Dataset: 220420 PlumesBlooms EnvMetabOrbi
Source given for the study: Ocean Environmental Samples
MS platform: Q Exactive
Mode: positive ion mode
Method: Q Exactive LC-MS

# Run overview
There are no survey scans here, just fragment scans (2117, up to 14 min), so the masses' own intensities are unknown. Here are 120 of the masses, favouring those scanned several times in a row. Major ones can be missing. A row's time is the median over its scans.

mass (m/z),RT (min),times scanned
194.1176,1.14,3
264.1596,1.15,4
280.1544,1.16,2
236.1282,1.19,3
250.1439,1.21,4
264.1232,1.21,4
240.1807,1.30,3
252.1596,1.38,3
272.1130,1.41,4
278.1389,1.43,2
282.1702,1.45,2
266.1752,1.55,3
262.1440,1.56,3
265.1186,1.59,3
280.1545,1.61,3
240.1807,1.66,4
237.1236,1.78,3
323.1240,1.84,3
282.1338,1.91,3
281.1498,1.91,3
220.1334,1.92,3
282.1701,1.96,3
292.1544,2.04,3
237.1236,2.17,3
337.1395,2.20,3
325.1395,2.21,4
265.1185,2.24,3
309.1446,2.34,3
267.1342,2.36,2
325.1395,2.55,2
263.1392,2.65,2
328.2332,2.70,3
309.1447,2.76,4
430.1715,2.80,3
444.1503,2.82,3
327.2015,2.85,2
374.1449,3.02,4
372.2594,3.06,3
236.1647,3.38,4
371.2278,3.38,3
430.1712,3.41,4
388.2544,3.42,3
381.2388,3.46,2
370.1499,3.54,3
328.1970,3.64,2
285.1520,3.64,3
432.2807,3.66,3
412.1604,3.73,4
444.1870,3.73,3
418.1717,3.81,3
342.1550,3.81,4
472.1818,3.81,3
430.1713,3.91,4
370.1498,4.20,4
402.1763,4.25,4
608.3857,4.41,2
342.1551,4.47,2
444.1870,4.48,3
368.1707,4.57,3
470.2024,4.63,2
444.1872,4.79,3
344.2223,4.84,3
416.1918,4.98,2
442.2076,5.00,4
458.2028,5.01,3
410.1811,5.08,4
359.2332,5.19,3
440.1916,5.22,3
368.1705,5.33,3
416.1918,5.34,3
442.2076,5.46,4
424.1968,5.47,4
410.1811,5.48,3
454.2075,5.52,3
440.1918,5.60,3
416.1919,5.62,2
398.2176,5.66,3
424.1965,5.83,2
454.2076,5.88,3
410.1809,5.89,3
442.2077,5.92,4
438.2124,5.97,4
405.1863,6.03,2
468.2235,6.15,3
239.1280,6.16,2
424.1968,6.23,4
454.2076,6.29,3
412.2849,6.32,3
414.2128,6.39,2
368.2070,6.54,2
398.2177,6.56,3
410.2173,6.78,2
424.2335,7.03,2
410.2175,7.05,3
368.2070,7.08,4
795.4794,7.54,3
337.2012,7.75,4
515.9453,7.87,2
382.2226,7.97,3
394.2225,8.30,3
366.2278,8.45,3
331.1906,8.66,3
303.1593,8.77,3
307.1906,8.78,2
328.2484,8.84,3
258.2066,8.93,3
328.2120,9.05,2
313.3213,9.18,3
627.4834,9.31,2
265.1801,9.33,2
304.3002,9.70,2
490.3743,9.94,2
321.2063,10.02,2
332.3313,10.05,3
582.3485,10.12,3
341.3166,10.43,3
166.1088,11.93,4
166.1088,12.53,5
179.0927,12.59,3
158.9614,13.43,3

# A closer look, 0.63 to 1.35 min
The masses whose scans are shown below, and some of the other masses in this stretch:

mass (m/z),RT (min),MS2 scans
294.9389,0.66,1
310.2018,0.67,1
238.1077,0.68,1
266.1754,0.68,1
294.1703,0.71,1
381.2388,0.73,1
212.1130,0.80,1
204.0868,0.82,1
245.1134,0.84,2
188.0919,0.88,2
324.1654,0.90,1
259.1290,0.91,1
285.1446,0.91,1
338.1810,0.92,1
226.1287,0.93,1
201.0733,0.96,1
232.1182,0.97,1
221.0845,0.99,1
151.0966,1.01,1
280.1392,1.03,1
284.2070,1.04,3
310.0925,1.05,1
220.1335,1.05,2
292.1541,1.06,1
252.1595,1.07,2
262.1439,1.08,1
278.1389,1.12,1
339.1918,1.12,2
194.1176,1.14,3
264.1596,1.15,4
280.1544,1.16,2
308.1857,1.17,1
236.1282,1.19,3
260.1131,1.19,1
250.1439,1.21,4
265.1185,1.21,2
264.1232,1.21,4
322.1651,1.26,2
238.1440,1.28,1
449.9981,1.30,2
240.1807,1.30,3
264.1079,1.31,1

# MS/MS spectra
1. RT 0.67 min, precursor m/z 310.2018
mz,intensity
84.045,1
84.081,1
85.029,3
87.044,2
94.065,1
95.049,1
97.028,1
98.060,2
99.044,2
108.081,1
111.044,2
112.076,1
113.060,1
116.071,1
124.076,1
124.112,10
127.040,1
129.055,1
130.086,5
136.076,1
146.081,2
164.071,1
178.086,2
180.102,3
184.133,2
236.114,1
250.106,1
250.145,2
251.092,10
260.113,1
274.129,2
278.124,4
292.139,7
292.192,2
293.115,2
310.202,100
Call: Mass differences fit H2O to 292.192. Fragments with one fitting formula: 146.081 C6H12NO3+, 136.076 C8H10NO+, 130.086 C6H12NO2+, 129.055 C6H9O3+, 124.112 C8H14N+, 124.076 C7H10NO+, 116.071 C5H10NO2+, 113.060 C6H9O2+, 112.076 C6H10NO+, 111.044 C6H7O2+, 108.081 C7H10N+, 99.044 C5H7O2+, 98.060 C5H8NO+, 97.028 C5H5O2+, 95.049 C6H7O+, 94.065 C6H8N+, 87.044 C4H7O2+, 85.029 C4H5O2+, 84.081 C5H10N+, 84.045 C4H6NO+. No formula scored well. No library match.

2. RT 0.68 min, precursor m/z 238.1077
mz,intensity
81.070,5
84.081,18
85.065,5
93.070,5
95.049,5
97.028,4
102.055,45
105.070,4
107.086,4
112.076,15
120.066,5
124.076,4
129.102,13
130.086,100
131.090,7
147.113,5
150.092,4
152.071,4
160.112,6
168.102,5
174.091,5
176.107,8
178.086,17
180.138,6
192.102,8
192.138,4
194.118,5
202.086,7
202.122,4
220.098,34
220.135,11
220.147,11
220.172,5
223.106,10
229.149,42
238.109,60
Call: Composition C12H16NO4+; not identified further. (p = 0.97).
Peak assignments: m/z 81.070 C6H9+ | m/z 84.081 C5H10N+ | m/z 85.065 C5H9O+ | m/z 93.070 C7H9+ | m/z 95.049 C6H7O+ | m/z 102.055 C4H8NO2+ | m/z 105.070 C8H9+ | m/z 112.076 C6H10NO+ | m/z 120.066 C4H10NO3+ | m/z 124.076 C7H10NO+ | m/z 130.086 C6H12NO2+ | m/z 160.112 C11H14N+ | m/z 168.102 C9H14NO2+ | m/z 174.091 C11H12NO+ | m/z 176.107 C11H14NO+ | m/z 178.086 C10H12NO2+ | m/z 192.102 C11H14NO2+ | m/z 194.118 C11H16NO2+ | m/z 202.086 C12H12NO2+ | m/z 220.098 C12H14NO3+ | m/z 238.109 C12H16NO4+ (precursor)

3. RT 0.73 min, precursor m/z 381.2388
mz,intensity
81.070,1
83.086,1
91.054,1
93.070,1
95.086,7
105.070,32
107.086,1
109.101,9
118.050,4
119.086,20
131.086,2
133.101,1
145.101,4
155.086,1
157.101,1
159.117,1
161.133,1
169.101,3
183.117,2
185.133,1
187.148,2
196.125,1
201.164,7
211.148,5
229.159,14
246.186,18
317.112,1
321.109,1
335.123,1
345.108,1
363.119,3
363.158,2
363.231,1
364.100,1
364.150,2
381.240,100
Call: Ion formula probably C20H33N2O5+. Another ion of the same compound would help confirm this. (p = 0.56).
Peak assignments: m/z 83.086 C6H11+ | m/z 95.086 C7H11+ | m/z 105.070 C8H9+ | m/z 109.101 C8H13+ | m/z 118.050 C4H8NO3+ | m/z 119.086 C9H11+ | m/z 131.086 C10H11+ | m/z 145.101 C11H13+ | m/z 169.101 C13H13+ | m/z 183.117 C14H15+ | m/z 187.148 C14H19+ | m/z 201.164 C15H21+ | m/z 229.159 C16H21O+ | m/z 246.186 C16H24NO+ | m/z 381.240 C20H33N2O5+ (precursor)

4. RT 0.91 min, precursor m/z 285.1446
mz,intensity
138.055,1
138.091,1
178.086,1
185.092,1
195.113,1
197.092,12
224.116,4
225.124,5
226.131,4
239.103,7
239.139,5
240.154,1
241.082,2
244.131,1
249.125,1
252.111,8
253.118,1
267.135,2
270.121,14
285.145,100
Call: [M+H]+ of C13H20N2O5. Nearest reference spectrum Palythene, CC=CNC1=C(OC)C(=NCC(=O)O)CC(O)(CO)C1; the fit is partial, so an isomer is as likely. Ambiguous: CCC=NC1=C(OC)C(=NCC(=O)O)CC(O)(CO)C1 fits too. Compound class: Organic acids and derivatives > Carboxylic acids and derivatives.
Peak assignments: m/z 138.055 C7H8NO2+ | m/z 178.086 C10H12NO2+ | m/z 195.113 C10H15N2O2+ | m/z 197.092 C9H13N2O3+ | m/z 224.116 C11H16N2O3+• | m/z 226.131 C11H18N2O3+• | m/z 239.103 C11H15N2O4+ | m/z 241.082 C10H13N2O5+ | m/z 267.135 C13H19N2O4+ | m/z 270.121 C12H18N2O5+• | m/z 285.145 C13H21N2O5+ (precursor)

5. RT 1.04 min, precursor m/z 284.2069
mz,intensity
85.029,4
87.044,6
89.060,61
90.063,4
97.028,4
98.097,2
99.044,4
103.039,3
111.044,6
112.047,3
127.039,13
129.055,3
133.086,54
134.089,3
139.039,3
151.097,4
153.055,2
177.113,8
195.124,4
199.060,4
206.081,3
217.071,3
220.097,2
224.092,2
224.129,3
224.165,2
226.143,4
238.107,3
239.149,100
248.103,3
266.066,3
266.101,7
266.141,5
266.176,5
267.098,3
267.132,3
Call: Likely formula C12H26O6 ([M+NH4]+, ion C12H30NO6+). (p = 0.90). Class: Organooxygen compounds.
Structure candidates for C12H26O6 [M+NH4]+, most likely first: 0.41 3,6,9,12,15-Pentaoxaheptadecan-1-ol, CCOCCOCCOCCOCCOCCO | 0.59 other
Peak assignments: m/z 85.029 C4H5O2+ | m/z 87.044 C4H7O2+ | m/z 89.060 C4H9O2+ | m/z 97.028 C5H5O2+ | m/z 99.044 C5H7O2+ | m/z 111.044 C6H7O2+ | m/z 127.039 C6H7O3+ | m/z 133.086 C6H13O3+ | m/z 151.097 C6H15O4+ | m/z 239.149 C10H23O6+

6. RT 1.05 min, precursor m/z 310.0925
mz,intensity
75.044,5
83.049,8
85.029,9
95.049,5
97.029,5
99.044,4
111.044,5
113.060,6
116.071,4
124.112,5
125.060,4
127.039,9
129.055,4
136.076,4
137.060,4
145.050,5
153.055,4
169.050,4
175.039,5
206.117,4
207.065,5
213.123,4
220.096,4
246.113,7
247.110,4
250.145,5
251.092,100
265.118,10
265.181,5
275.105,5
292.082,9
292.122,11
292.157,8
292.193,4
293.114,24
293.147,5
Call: Ion formula probably C14H16NO7+. (p = 0.83).
Peak assignments: m/z 75.044 C3H7O2+ | m/z 83.049 C5H7O+ | m/z 85.029 C4H5O2+ | m/z 95.049 C6H7O+ | m/z 97.029 C5H5O2+ | m/z 99.044 C5H7O2+ | m/z 111.044 C6H7O2+ | m/z 113.060 C6H9O2+ | m/z 116.071 C5H10NO2+ | m/z 127.039 C6H7O3+ | m/z 145.050 C6H9O4+ | m/z 175.039 C10H7O3+ | m/z 207.065 C11H11O4+ | m/z 251.092 C13H15O5+ | m/z 292.082 C14H14NO6+

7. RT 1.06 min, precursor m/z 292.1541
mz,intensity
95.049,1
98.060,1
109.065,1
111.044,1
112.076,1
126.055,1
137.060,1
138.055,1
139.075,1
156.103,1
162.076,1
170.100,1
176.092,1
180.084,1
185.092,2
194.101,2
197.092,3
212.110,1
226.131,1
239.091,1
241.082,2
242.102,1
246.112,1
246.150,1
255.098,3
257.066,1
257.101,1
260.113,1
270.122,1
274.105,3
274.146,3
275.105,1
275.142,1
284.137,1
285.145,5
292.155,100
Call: Ion formula probably C16H22NO4+. A better scan would help confirm this.

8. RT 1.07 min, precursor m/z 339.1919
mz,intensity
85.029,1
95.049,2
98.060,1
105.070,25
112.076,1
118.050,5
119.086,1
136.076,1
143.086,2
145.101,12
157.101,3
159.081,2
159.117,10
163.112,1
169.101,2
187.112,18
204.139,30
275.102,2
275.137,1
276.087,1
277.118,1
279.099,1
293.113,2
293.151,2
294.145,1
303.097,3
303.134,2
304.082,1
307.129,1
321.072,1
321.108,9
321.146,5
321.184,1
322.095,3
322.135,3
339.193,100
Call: Formula candidates: C17H27N2O5+ 0.85. If right, neutral C17H26N2O5, [M+H]+. Assuming C17H27N2O5+: assigned product ions: 277.118 C14H17N2O4+, 204.139 C13H18NO+, 187.112 C13H15O+, 169.101 C13H13+, 159.117 C12H15+, 159.081 C11H11O+, 157.101 C12H13+, 145.101 C11H13+, 143.086 C11H11+, 119.086 C9H11+, 118.050 C4H8NO3+, 112.076 C6H10NO+, 105.070 C8H9+, 95.049 C6H7O+. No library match.

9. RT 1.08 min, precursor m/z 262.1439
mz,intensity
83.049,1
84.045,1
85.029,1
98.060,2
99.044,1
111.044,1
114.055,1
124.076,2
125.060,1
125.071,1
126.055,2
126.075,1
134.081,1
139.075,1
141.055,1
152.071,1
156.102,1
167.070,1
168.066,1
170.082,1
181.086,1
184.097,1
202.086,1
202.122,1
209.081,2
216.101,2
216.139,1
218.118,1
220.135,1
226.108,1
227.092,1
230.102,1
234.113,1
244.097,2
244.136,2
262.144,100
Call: Composition C15H20NO3+; not identified further. (p = 0.95).
Peak assignments: m/z 83.049 C5H7O+ | m/z 84.045 C4H6NO+ | m/z 85.029 C4H5O2+ | m/z 98.060 C5H8NO+ | m/z 99.044 C5H7O2+ | m/z 111.044 C6H7O2+ | m/z 114.055 C5H8NO2+ | m/z 124.076 C7H10NO+ | m/z 125.060 C7H9O2+ | m/z 126.055 C6H8NO2+ | m/z 134.081 C5H12NO3+ | m/z 139.075 C8H11O2+ | m/z 141.055 C7H9O3+ | m/z 152.071 C8H10NO2+ | m/z 156.102 C8H14NO2+ | m/z 167.070 C9H11O3+ | m/z 168.066 C8H10NO3+ | m/z 170.082 C8H12NO3+ | m/z 181.086 C10H13O3+ | m/z 184.097 C9H14NO3+ | m/z 202.086 C12H12NO2+ | m/z 202.122 C13H16NO+ | m/z 216.139 C14H18NO+ | m/z 218.118 C13H16NO2+ | m/z 234.113 C13H16NO3+ | m/z 262.144 C15H20NO3+ (precursor)

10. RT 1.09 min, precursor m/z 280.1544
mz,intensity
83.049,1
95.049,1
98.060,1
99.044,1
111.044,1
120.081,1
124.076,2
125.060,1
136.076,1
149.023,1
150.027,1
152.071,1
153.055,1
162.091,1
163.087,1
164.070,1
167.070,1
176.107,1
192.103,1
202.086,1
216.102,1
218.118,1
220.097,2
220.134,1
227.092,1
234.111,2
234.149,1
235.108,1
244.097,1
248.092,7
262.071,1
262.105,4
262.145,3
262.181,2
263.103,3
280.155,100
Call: Ion formula probably C15H22NO4+. (p = 0.90).
Peak assignments: m/z 83.049 C5H7O+ | m/z 95.049 C6H7O+ | m/z 98.060 C5H8NO+ | m/z 99.044 C5H7O2+ | m/z 111.044 C6H7O2+ | m/z 120.081 C8H10N+ | m/z 124.076 C7H10NO+ | m/z 125.060 C7H9O2+ | m/z 136.076 C8H10NO+ | m/z 149.023 C8H5O3+ | m/z 152.071 C8H10NO2+ | m/z 153.055 C8H9O3+ | m/z 162.091 C10H12NO+ | m/z 164.070 C9H10NO2+ | m/z 167.070 C9H11O3+ | m/z 176.107 C11H14NO+ | m/z 192.103 C11H14NO2+ | m/z 202.086 C12H12NO2+ | m/z 216.102 C13H14NO2+ | m/z 218.118 C13H16NO2+ | m/z 220.097 C12H14NO3+ | m/z 220.134 C13H18NO2+ | m/z 234.149 C14H20NO2+ | m/z 280.155 C15H22NO4+ (precursor)

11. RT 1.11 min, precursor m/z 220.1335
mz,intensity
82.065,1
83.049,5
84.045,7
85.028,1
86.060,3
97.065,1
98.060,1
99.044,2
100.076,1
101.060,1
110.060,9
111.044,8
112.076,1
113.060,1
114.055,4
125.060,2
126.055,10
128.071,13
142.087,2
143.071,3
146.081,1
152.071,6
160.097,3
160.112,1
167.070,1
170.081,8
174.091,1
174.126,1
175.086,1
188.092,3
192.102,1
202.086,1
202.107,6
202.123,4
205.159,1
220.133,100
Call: Likely formula C13H17NO2 ([M+H]+, ion C13H18NO2+). (p = 0.79).
Peak assignments: m/z 82.065 C5H8N+ | m/z 83.049 C5H7O+ | m/z 84.045 C4H6NO+ | m/z 85.028 C4H5O2+ | m/z 86.060 C4H8NO+ | m/z 97.065 C6H9O+ | m/z 98.060 C5H8NO+ | m/z 99.044 C5H7O2+ | m/z 100.076 C5H10NO+ | m/z 101.060 C5H9O2+ | m/z 110.060 C6H8NO+ | m/z 111.044 C6H7O2+ | m/z 112.076 C6H10NO+ | m/z 113.060 C6H9O2+ | m/z 114.055 C5H8NO2+ | m/z 125.060 C7H9O2+ | m/z 126.055 C6H8NO2+ | m/z 128.071 C6H10NO2+ | m/z 142.087 C7H12NO2+ | m/z 152.071 C8H10NO2+ | m/z 160.112 C11H14N+ | m/z 174.091 C11H12NO+ | m/z 192.102 C11H14NO2+ | m/z 202.123 C13H16NO+ | m/z 220.133 C13H18NO2+ (precursor)

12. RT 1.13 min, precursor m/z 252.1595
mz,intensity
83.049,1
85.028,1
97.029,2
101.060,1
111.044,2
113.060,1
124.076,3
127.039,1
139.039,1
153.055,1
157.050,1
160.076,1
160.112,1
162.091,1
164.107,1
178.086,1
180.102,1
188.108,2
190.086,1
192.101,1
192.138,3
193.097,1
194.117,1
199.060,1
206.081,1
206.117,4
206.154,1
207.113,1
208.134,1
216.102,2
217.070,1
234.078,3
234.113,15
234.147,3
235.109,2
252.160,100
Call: Ion formula probably C14H22NO3+.

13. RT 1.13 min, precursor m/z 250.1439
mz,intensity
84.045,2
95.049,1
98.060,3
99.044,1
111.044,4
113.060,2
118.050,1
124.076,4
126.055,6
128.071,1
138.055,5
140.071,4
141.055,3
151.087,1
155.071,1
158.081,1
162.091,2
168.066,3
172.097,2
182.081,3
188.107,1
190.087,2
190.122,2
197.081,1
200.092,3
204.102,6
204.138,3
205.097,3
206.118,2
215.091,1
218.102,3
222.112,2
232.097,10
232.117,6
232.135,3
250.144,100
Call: Composition C14H20NO3+; not identified further. (p = 0.96).
Peak assignments: m/z 84.045 C4H6NO+ | m/z 95.049 C6H7O+ | m/z 98.060 C5H8NO+ | m/z 99.044 C5H7O2+ | m/z 111.044 C6H7O2+ | m/z 113.060 C6H9O2+ | m/z 118.050 C4H8NO3+ | m/z 124.076 C7H10NO+ | m/z 126.055 C6H8NO2+ | m/z 128.071 C6H10NO2+ | m/z 138.055 C7H8NO2+ | m/z 140.071 C7H10NO2+ | m/z 141.055 C7H9O3+ | m/z 155.071 C8H11O3+ | m/z 158.081 C7H12NO3+ | m/z 162.091 C10H12NO+ | m/z 168.066 C8H10NO3+ | m/z 172.097 C8H14NO3+ | m/z 182.081 C9H12NO3+ | m/z 188.107 C12H14NO+ | m/z 190.087 C11H12NO2+ | m/z 190.122 C12H16NO+ | m/z 204.102 C12H14NO2+ | m/z 204.138 C13H18NO+ | m/z 206.118 C12H16NO2+ | m/z 222.112 C12H16NO3+ | m/z 250.144 C14H20NO3+ (precursor)

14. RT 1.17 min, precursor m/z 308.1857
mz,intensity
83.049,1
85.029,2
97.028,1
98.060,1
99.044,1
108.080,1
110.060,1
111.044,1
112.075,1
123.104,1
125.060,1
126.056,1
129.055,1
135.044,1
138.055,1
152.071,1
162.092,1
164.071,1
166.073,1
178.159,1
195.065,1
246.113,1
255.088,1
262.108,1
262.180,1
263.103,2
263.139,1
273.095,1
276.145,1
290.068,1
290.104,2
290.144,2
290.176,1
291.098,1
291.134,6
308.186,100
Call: Composition C17H26NO4+; not identified further. A better scan would help confirm this. (p = 0.97).
Peak assignments: m/z 83.049 C5H7O+ | m/z 85.029 C4H5O2+ | m/z 97.028 C5H5O2+ | m/z 98.060 C5H8NO+ | m/z 99.044 C5H7O2+ | m/z 108.080 C7H10N+ | m/z 110.060 C6H8NO+ | m/z 111.044 C6H7O2+ | m/z 112.075 C6H10NO+ | m/z 125.060 C7H9O2+ | m/z 126.056 C6H8NO2+ | m/z 129.055 C6H9O3+ | m/z 135.044 C8H7O2+ | m/z 138.055 C7H8NO2+ | m/z 152.071 C8H10NO2+ | m/z 162.092 C10H12NO+ | m/z 164.071 C9H10NO2+ | m/z 178.159 C12H20N+ | m/z 195.065 C10H11O4+ | m/z 246.113 C14H16NO3+ | m/z 262.180 C16H24NO2+ | m/z 290.176 C17H24NO3+ | m/z 308.186 C17H26NO4+ (precursor)

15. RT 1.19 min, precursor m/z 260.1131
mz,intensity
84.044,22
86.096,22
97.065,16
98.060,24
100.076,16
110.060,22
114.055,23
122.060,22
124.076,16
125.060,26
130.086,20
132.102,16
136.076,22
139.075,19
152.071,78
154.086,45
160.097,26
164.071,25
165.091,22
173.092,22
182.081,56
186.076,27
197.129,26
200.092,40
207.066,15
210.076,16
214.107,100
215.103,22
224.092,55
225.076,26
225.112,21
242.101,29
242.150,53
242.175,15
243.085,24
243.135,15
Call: Likely formula C11H17NO6 ([M+H]+, ion C11H18NO6+). (p = 0.89). Class: Carboxylic acids and derivatives.
Peak assignments: m/z 84.044 C4H6NO+ | m/z 86.096 C5H12N+ | m/z 97.065 C6H9O+ | m/z 98.060 C5H8NO+ | m/z 100.076 C5H10NO+ | m/z 110.060 C6H8NO+ | m/z 114.055 C5H8NO2+ | m/z 122.060 C7H8NO+ | m/z 124.076 C7H10NO+ | m/z 125.060 C7H9O2+ | m/z 130.086 C6H12NO2+ | m/z 132.102 C6H14NO2+ | m/z 136.076 C8H10NO+ | m/z 139.075 C8H11O2+ | m/z 152.071 C8H10NO2+ | m/z 154.086 C8H12NO2+ | m/z 160.097 C7H14NO3+ | m/z 164.071 C9H10NO2+ | m/z 165.091 C10H13O2+ | m/z 182.081 C9H12NO3+ | m/z 186.076 C8H12NO4+ | m/z 200.092 C9H14NO4+ | m/z 207.066 C11H11O4+ | m/z 210.076 C10H12NO4+ | m/z 214.107 C10H16NO4+ | m/z 224.092 C11H14NO4+ | m/z 225.076 C11H13O5+

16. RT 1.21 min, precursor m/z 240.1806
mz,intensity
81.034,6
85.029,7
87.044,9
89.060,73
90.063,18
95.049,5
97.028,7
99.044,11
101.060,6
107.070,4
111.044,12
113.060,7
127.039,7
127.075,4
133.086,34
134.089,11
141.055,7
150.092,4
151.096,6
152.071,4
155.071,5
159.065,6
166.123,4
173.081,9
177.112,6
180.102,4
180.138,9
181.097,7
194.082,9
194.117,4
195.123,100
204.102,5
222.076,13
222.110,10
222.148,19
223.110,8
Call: Likely formula C10H22O5 ([M+NH4]+, ion C10H26NO5+). (p = 0.87). Class: Organooxygen compounds.
Structure candidates for C10H22O5 [M+NH4]+, most likely first: 0.43 3,6,9,12-Tetraoxatetradecan-1-ol, CCOCCOCCOCCOCCO | 0.57 other
Peak assignments: m/z 81.034 C5H5O+ | m/z 85.029 C4H5O2+ | m/z 87.044 C4H7O2+ | m/z 89.060 C4H9O2+ | m/z 95.049 C6H7O+ | m/z 97.028 C5H5O2+ | m/z 99.044 C5H7O2+ | m/z 101.060 C5H9O2+ | m/z 111.044 C6H7O2+ | m/z 113.060 C6H9O2+ | m/z 127.075 C7H11O2+ | m/z 151.096 C6H15O4+ | m/z 177.112 C8H17O4+ | m/z 195.123 C8H19O5+

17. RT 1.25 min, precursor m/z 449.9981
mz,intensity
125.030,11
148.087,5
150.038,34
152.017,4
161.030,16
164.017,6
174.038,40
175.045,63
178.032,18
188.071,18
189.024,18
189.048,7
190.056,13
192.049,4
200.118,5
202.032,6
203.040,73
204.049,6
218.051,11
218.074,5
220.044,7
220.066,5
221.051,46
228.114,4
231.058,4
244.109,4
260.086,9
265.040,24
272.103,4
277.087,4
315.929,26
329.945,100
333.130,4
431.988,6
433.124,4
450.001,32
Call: Formula candidates: C18H13ClN3O5S2+ 0.54. If right, neutral C18H12ClN3O5S2, [M+H]+. Assuming C18H13ClN3O5S2+: assigned product ions: 431.988 C18H11ClN3O4S2+, 220.044 C11H10NO2S+, 204.049 C11H10NOS+, 192.049 C10H10NOS+, 188.071 C11H10NO2+, 178.032 C9H8NOS+, 174.038 C10H8NS+, 164.017 C8H6NOS+, 152.017 C7H6NOS+, 150.038 C8H8NS+. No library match.

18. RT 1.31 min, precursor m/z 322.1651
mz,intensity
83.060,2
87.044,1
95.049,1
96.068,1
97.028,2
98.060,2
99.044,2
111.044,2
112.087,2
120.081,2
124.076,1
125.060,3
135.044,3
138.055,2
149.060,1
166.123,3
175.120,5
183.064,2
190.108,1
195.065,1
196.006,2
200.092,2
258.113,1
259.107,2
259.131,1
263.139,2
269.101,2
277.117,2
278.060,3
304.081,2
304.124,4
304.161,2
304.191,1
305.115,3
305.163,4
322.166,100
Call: Ion formula probably C17H24NO5+. A better scan would help confirm this. (p = 0.89).
Peak assignments: m/z 87.044 C4H7O2+ | m/z 95.049 C6H7O+ | m/z 97.028 C5H5O2+ | m/z 98.060 C5H8NO+ | m/z 99.044 C5H7O2+ | m/z 111.044 C6H7O2+ | m/z 120.081 C8H10N+ | m/z 124.076 C7H10NO+ | m/z 125.060 C7H9O2+ | m/z 135.044 C8H7O2+ | m/z 138.055 C7H8NO2+ | m/z 149.060 C9H9O2+ | m/z 166.123 C10H16NO+ | m/z 190.108 C8H16NO4+ | m/z 195.065 C10H11O4+ | m/z 200.092 C9H14NO4+ | m/z 258.113 C15H16NO3+ | m/z 305.163 C17H23NO4+• | m/z 322.166 C17H24NO5+ (precursor)

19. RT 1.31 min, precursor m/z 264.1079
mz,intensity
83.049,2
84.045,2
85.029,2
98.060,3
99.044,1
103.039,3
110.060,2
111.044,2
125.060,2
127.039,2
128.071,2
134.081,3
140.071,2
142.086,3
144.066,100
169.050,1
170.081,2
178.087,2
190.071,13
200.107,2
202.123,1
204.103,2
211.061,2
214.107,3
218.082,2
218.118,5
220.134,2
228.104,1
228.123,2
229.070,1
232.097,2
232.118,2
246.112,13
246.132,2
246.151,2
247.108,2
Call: Likely formula C10H17NO7 ([M+H]+, ion C10H18NO7+). (p = 0.75).
Structure candidates for C10H17NO7 [M+H]+, most likely first: 0.09 CC(O)C(NC(CCCC(=O)O)C(=O)O)C(=O)O | 0.08 2-acetamido-5-(2,3-dihydroxypropoxy)-5-oxopentanoic acid, CC(=O)NC(CCC(=O)OCC(O)CO)C(=O)O | 0.83 other
Peak assignments: m/z 144.066 C6H10NO3+ | m/z 190.071 C7H12NO5+

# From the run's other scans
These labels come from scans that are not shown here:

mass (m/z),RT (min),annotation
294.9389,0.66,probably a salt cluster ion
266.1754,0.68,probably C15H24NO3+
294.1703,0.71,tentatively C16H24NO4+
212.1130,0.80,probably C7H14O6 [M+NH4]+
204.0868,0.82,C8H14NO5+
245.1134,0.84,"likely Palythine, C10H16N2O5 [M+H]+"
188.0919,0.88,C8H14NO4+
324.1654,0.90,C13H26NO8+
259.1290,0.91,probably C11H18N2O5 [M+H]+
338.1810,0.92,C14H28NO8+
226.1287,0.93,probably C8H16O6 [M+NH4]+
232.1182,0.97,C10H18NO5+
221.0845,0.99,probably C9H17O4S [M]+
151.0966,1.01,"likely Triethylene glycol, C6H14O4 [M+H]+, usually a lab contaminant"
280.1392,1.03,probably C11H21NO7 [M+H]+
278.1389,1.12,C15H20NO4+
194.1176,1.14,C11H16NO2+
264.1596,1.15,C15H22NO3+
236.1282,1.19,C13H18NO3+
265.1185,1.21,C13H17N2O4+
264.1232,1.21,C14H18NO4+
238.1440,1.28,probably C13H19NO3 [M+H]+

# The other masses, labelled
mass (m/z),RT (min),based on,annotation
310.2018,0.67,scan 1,no label
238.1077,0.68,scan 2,C12H16NO4+
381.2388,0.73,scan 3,tentatively C20H33N2O5+
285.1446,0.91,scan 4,"tentatively Palythene or an isomer, C13H20N2O5 [M+H]+"
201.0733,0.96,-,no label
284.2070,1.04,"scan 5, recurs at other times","probably C12H26O6 [M+NH4]+ (perhaps background, or a peak's tail)"
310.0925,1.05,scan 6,tentatively C14H16NO7+
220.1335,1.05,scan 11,probably C13H17NO2 [M+H]+
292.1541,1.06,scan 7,tentatively C16H22NO4+
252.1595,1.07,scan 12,tentatively C14H22NO3+
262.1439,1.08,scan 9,C15H20NO3+
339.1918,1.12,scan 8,no label
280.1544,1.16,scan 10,tentatively C15H22NO4+
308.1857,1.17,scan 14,probably C17H26NO4+
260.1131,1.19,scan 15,probably C11H17NO6 [M+H]+
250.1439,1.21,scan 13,C14H20NO3+
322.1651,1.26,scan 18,tentatively C17H24NO5+
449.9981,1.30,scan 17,no label
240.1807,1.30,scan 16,probably C10H22O5 [M+NH4]+
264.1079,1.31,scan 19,probably C10H17NO7 [M+H]+